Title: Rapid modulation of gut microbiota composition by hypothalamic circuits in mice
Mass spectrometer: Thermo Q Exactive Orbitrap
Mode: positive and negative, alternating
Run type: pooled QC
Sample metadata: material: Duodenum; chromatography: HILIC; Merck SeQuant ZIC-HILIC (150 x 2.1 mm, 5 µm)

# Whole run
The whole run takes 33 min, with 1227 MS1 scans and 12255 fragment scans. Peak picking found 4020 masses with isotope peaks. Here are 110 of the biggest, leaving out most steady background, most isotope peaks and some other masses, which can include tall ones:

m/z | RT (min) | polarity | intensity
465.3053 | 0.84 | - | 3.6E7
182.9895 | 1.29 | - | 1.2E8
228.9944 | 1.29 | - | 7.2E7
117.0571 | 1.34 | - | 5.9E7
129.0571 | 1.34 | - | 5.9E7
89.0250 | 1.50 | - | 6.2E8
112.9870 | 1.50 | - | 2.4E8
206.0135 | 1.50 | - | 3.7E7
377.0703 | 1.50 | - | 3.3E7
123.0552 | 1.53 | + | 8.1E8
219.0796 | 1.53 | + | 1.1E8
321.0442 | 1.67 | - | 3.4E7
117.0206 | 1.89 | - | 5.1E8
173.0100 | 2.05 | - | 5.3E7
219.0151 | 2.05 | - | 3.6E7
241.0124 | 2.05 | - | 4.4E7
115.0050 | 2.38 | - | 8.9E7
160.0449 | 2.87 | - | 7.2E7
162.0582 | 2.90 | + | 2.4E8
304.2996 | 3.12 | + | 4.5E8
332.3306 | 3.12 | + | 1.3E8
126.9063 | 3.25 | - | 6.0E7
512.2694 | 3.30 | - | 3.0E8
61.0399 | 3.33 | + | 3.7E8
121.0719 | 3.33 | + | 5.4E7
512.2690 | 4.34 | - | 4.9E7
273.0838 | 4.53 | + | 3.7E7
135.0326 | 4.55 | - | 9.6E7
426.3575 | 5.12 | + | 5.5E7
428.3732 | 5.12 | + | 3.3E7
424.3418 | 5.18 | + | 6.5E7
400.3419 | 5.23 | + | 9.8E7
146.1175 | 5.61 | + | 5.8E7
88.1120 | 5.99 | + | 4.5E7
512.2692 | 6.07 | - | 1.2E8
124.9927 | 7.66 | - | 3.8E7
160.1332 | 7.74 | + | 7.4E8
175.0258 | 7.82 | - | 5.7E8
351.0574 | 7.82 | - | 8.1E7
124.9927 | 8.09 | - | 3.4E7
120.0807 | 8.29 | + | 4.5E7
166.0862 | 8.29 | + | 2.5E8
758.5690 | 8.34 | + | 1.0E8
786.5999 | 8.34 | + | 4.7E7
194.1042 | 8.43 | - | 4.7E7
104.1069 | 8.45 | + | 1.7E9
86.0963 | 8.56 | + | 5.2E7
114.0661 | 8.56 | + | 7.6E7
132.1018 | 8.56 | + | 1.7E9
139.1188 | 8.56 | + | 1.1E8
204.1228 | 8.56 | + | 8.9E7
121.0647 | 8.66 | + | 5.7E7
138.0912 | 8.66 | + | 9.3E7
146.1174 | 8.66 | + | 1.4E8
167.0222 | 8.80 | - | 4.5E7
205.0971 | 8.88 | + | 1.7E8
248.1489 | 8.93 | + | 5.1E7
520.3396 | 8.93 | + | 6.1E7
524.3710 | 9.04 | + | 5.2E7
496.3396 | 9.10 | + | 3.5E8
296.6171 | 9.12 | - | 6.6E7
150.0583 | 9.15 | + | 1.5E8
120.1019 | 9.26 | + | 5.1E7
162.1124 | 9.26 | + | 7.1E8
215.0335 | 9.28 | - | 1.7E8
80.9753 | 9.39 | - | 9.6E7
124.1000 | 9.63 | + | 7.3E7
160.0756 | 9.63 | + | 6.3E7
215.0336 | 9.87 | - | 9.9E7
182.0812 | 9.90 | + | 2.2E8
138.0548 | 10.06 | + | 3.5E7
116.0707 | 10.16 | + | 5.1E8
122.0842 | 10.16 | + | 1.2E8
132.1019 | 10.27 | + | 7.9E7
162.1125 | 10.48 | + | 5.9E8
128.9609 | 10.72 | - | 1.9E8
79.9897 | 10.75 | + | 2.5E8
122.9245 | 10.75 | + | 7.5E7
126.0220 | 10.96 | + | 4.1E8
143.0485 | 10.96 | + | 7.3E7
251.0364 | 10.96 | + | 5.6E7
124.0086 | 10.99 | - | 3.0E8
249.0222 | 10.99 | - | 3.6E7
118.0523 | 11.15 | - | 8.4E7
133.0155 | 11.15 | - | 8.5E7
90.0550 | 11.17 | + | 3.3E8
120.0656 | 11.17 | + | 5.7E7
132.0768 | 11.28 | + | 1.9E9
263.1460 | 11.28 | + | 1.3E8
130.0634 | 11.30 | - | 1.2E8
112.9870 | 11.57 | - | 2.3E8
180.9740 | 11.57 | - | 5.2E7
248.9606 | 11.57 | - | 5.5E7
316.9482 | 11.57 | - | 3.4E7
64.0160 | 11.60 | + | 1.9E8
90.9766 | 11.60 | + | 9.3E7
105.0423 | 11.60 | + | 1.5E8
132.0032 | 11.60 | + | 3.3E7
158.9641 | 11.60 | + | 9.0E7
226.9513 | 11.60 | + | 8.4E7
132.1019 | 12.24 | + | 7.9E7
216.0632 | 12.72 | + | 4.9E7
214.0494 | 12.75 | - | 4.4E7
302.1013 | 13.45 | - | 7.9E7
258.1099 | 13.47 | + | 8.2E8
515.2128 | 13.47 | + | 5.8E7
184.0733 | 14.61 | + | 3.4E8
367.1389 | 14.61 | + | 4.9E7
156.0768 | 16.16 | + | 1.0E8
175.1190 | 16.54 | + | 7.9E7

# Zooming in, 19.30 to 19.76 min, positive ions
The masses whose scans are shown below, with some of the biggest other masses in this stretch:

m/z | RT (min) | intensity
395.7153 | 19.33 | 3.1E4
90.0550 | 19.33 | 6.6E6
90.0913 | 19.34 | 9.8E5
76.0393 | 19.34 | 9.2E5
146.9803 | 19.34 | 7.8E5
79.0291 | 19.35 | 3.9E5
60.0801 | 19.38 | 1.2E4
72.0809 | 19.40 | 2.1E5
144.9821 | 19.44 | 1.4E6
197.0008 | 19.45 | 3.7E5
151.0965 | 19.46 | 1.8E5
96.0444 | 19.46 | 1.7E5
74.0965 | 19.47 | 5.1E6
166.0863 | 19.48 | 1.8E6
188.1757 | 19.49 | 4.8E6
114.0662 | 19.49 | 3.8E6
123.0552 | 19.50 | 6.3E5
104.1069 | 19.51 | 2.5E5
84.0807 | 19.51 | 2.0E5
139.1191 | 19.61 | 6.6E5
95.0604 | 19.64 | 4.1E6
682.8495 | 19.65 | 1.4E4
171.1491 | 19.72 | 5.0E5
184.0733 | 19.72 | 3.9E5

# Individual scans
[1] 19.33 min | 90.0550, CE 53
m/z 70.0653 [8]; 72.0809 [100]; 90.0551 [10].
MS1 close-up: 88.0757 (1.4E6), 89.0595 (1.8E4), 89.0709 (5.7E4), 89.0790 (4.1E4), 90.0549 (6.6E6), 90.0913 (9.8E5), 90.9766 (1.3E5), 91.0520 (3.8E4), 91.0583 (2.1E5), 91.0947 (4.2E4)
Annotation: Ion formula probably C3H8NO2+. Some main peaks are unassigned, so the spectrum may be mixed.

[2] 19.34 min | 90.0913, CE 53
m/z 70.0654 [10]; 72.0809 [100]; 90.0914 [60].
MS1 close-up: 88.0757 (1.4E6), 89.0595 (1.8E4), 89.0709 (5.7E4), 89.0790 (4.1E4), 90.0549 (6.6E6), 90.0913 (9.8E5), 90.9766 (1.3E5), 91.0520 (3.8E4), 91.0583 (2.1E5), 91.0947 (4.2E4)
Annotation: [M+H]+ of C4H11NO, probably Dimethylethanolamine, CN(C)CCO. (p = 0.77) The spectrum may be mixed.
Peaks: 90.0914 = precursor; 72.0809 = C4H10N+ (H2O lost)
Structure candidates for C4H11NO [M+H]+, most likely first: 0.77 Dimethylethanolamine, CN(C)CCO; 0.23 none of these

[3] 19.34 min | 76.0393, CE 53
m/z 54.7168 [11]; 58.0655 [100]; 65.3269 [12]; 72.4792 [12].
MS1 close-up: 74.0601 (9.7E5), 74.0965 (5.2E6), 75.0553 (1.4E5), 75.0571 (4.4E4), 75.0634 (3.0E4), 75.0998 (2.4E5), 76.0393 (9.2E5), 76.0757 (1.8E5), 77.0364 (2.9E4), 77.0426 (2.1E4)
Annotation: The ion is C2H6NO2+. This scan alone may not settle the call. Some main peaks are unassigned, so the spectrum may be mixed.

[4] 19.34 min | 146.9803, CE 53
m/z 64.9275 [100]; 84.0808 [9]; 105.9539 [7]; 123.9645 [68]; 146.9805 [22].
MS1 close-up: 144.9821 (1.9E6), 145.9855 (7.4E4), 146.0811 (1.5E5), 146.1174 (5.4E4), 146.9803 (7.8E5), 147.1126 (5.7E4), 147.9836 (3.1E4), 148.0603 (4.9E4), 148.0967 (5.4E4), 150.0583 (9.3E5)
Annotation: Reads as inorganic or metal-containing ion. (p = 0.80)

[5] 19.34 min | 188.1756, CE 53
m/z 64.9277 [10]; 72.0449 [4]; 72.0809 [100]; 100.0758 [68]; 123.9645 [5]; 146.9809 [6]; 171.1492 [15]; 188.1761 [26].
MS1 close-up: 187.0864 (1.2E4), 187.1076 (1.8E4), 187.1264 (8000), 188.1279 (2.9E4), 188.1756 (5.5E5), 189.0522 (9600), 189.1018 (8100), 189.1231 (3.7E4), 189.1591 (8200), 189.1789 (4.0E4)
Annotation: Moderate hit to N1-Acetylspermidine, CC(=O)NCCCNCCCCN; C9H21N3O as [M+H]+. The formula is firmer than the structure.
Peaks: 188.1761 = precursor; 171.1492 = C9H19N2O+ (NH3 lost); 100.0758 = C5H10NO+ (C4H12N2 lost); 72.0809 = C4H10N+ (C5H12N2O lost); 72.0449 = C3H6NO+ (C6H16N2 lost)

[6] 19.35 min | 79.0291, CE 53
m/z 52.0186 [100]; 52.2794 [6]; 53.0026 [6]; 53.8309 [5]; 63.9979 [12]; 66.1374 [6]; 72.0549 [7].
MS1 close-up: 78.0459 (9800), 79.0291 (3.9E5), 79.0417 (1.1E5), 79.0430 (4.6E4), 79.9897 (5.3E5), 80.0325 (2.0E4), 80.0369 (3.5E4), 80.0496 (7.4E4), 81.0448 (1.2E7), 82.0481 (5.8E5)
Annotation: C4H3N2+; most likely C4H2N2 as [M+H]+. No structure assigned. (p = 0.82).
Peaks: 52.0186 = C3H2N+ (HCN lost)

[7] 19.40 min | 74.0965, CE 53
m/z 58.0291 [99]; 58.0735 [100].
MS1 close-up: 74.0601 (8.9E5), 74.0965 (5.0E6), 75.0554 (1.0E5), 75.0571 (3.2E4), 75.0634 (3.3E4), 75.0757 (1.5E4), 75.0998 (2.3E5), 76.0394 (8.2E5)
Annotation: Ion formula probably C4H12N+. Some main peaks are unassigned, so the spectrum may be mixed.

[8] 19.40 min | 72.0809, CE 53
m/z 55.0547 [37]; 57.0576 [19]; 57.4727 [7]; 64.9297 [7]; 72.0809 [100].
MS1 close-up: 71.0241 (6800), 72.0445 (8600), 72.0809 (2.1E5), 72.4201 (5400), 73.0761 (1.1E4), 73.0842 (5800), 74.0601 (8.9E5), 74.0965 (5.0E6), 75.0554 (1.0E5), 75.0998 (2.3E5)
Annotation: The ion is C4H10N+. May be an in-source fragment. (p = 1.00).
Peaks: 72.0809 = precursor; 55.0547 = C4H7+ (NH3 lost)

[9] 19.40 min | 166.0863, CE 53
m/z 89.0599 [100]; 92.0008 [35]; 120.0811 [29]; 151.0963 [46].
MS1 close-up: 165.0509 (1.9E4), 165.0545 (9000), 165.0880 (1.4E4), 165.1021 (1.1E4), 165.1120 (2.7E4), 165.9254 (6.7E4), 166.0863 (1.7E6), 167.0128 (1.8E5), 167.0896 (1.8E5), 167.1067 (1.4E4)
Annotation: C9H12NO2+; most likely C9H11NO2 as [M+H]+. No structure assigned. (p = 0.78).
Peaks: 120.0811 = C8H10N+ (CH2O2 lost)
Structure candidates for C9H11NO2 [M+H]+, most likely first: 0.11 Phenylalanine, NC(Cc1ccccc1)C(=O)O; 0.89 none of these

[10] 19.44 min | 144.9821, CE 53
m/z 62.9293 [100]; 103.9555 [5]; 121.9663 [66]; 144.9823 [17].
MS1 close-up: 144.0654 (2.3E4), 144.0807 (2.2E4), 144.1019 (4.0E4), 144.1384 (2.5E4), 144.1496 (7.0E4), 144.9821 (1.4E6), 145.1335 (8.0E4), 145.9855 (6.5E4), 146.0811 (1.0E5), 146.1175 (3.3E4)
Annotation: Reads as inorganic or metal-containing ion. (p = 0.80)

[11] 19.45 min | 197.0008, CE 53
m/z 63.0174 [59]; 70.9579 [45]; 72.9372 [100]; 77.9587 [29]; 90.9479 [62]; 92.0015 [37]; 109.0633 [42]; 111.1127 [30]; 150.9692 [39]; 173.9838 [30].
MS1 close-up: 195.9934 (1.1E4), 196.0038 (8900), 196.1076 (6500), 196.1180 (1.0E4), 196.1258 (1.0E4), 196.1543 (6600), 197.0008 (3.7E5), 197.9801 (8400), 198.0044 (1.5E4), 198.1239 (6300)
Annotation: Reads as inorganic or metal-containing ion. (p = 0.65)

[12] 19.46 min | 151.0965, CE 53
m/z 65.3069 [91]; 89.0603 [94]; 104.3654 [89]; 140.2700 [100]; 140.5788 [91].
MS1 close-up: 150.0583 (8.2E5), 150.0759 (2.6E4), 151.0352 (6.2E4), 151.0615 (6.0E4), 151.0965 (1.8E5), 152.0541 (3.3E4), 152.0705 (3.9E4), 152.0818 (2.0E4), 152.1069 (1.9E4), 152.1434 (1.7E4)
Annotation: The ion is C6H15O4+. This scan alone may not settle the call. Some main peaks are unassigned, so the spectrum may be mixed.

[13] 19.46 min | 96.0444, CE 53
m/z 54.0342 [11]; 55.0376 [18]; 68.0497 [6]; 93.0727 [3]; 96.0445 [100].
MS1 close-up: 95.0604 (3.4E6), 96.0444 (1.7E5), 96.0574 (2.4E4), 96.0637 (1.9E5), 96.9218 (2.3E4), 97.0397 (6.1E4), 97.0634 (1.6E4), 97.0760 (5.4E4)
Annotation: The ion is C5H6NO+. May be an in-source fragment. The spectrum may be mixed.

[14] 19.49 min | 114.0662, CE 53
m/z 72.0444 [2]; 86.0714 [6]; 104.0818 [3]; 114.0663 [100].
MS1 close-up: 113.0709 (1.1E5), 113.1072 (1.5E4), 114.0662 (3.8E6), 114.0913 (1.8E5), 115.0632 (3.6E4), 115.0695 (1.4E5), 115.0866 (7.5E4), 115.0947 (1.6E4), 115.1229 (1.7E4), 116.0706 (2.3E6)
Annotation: [M+H]+ of C4H7N3O, probably Creatinine, CN1CC(=O)NC1=N. (p = 0.71).
Peaks: 114.0663 = precursor; 86.0714 = C3H8N3+ (CO lost); 72.0444 = C3H6NO+ (CH2N2 lost)
Structure candidates, most likely first: 0.71 Creatinine, CN1CC(=O)NC1=N as [M+H]+; 0.05 Creatine, CN(CC(=O)O)C(=N)N as [M+H-H2O]+; 0.24 none of these

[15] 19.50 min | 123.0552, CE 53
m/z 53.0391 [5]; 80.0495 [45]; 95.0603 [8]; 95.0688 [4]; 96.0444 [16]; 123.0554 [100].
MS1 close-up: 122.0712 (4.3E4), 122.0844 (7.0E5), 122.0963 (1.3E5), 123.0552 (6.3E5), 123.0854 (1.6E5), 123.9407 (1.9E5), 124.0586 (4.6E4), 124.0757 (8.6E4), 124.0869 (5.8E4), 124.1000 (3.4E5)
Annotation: [M+H]+ of C6H6N2O, probably Nicotinamide, NC(=O)c1cccnc1. (p = 0.70).
Peaks: 123.0554 = precursor; 96.0444 = C5H6NO+ (HCN lost); 95.0603 = C5H7N2+ (CO lost); 80.0495 = C5H6N+ (HNCO lost); 53.0391 = C4H5+ (C2H2N2O lost)
Structure candidates for C6H6N2O [M+H]+, most likely first: 0.70 Nicotinamide, NC(=O)c1cccnc1; 0.04 Isonicotinamide, NC(=O)c1ccncc1; 0.26 none of these

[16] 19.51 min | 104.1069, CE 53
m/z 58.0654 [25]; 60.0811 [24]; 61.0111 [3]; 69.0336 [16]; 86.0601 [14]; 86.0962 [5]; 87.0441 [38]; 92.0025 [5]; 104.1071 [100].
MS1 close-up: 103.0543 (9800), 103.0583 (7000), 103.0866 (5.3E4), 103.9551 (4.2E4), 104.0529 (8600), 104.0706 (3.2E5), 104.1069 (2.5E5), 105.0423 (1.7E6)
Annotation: The ion is C5H14NO+. The spectrum may be mixed.

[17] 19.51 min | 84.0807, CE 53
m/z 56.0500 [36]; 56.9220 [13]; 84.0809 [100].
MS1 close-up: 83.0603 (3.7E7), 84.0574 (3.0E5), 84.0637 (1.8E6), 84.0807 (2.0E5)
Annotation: The ion is C5H10N+. This scan alone may not settle the call. (p = 0.98) The spectrum may be mixed.
Peaks: 84.0809 = precursor; 56.0500 = C3H6N+ (C2H4 lost)

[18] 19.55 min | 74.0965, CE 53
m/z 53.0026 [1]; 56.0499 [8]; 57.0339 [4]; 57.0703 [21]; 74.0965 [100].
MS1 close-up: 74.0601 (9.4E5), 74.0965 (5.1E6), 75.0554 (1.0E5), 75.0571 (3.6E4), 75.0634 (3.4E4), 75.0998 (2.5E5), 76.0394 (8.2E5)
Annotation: The ion is C4H12N+. (p = 1.00).
Peaks: 74.0965 = precursor; 57.0703 = C4H9+ (NH3 lost)

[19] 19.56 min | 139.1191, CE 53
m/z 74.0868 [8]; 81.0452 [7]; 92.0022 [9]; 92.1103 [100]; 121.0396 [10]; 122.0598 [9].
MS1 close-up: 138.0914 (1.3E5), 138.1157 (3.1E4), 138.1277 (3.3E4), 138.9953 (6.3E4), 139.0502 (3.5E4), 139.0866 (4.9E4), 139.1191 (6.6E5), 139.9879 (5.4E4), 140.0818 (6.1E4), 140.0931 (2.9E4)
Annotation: Unknown.

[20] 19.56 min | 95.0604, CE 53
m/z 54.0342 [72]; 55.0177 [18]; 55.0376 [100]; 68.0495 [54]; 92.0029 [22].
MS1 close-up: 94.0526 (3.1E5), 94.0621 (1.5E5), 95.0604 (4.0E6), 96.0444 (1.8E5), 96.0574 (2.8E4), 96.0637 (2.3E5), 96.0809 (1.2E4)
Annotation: The ion is C5H7N2+. Some main peaks are unassigned, so the spectrum may be mixed.

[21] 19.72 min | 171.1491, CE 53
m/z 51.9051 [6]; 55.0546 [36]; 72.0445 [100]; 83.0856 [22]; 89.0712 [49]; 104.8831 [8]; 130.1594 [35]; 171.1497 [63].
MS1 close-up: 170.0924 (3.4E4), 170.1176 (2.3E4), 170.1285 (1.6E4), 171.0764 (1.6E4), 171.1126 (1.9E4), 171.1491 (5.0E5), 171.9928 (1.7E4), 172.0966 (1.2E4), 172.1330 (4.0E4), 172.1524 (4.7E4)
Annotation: C9H19N2O+; most likely C9H18N2O as [M+H]+. No structure assigned. (p = 0.93).
Peaks: 171.1497 = precursor; 89.0712 = C3H9N2O+ (C6H10 lost); 83.0856 = C6H11+ (C3H8N2O lost); 72.0445 = C3H6NO+ (C6H13N lost); 55.0546 = C4H7+ (C5H12N2O lost)
Structure candidates for C9H18N2O [M+H]+, most likely first: 0.44 3-Cyclohexyl-1,1-dimethylurea, CN(C)C(=O)NC1CCCCC1; 0.56 none of these

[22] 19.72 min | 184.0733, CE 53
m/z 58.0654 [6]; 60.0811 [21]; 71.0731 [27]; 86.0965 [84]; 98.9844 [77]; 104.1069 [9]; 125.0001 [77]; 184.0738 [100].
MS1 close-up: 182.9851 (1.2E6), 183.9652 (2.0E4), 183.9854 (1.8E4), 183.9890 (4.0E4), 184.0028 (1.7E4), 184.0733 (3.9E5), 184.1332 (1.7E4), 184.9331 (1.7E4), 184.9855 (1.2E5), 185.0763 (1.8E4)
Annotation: The ion is C5H15NO4P+. (p = 1.00).
Peaks: 184.0738 = precursor; 125.0001 = C2H6O4P+ (C3H9N lost); 104.1069 = C5H14NO+ (HPO3 lost); 98.9844 = H4O4P+ (C5H11N lost); 86.0965 = C5H12N+ (H3PO4 lost); 60.0811 = C3H10N+ (C2H5O4P lost); 58.0654 = C3H8N+ (C2H7O4P lost)

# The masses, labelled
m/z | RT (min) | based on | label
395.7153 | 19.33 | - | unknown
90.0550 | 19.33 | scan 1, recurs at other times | tentatively C3H8NO2+ (the spectrum may be mixed) (perhaps background, or a peak's tail)
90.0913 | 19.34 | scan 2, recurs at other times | likely Dimethylethanolamine, C4H11NO [M+H]+ (the spectrum may be mixed) (perhaps background, or a peak's tail)
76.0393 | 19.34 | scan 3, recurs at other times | probably C2H6NO2+ (the spectrum may be mixed) (perhaps background, or a peak's tail)
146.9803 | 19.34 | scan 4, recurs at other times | probably an inorganic or metal-containing ion (perhaps background, or a peak's tail)
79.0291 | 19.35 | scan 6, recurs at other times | probably C4H2N2 [M+H]+ (perhaps background, or a peak's tail)
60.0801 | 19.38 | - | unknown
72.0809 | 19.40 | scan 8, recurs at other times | C4H10N+ (perhaps background, or a peak's tail)
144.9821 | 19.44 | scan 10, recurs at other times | probably an inorganic or metal-containing ion (perhaps background, or a peak's tail)
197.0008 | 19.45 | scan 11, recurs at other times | probably an inorganic or metal-containing ion (perhaps background, or a peak's tail)
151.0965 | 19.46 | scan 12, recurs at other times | probably C6H15O4+ (the spectrum may be mixed) (perhaps background, or a peak's tail)
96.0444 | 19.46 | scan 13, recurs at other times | probably C5H6NO+ (the spectrum may be mixed) (perhaps background, or a peak's tail)
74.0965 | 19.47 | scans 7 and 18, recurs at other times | tentatively C4H12N+ (the spectrum may be mixed) (perhaps background, or a peak's tail)
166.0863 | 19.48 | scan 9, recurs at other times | probably C9H11NO2 [M+H]+ (perhaps background, or a peak's tail)
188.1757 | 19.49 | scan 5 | tentatively N1-Acetylspermidine or an isomer, C9H21N3O [M+H]+
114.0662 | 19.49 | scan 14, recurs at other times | likely Creatinine, C4H7N3O [M+H]+ (perhaps background, or a peak's tail)
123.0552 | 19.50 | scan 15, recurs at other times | likely Nicotinamide, C6H6N2O [M+H]+ (perhaps background, or a peak's tail)
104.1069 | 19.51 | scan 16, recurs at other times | probably C5H14NO+ (the spectrum may be mixed) (perhaps background, or a peak's tail)
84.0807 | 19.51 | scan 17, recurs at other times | probably C5H10N+ (the spectrum may be mixed) (perhaps background, or a peak's tail)
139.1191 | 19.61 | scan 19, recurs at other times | unknown (perhaps background, or a peak's tail)
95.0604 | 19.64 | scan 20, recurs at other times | probably C5H7N2+ (the spectrum may be mixed) (perhaps background, or a peak's tail)
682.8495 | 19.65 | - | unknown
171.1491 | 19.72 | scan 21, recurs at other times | probably C9H18N2O [M+H]+ (perhaps background, or a peak's tail)
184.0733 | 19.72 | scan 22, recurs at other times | C5H15NO4P+ (perhaps background, or a peak's tail)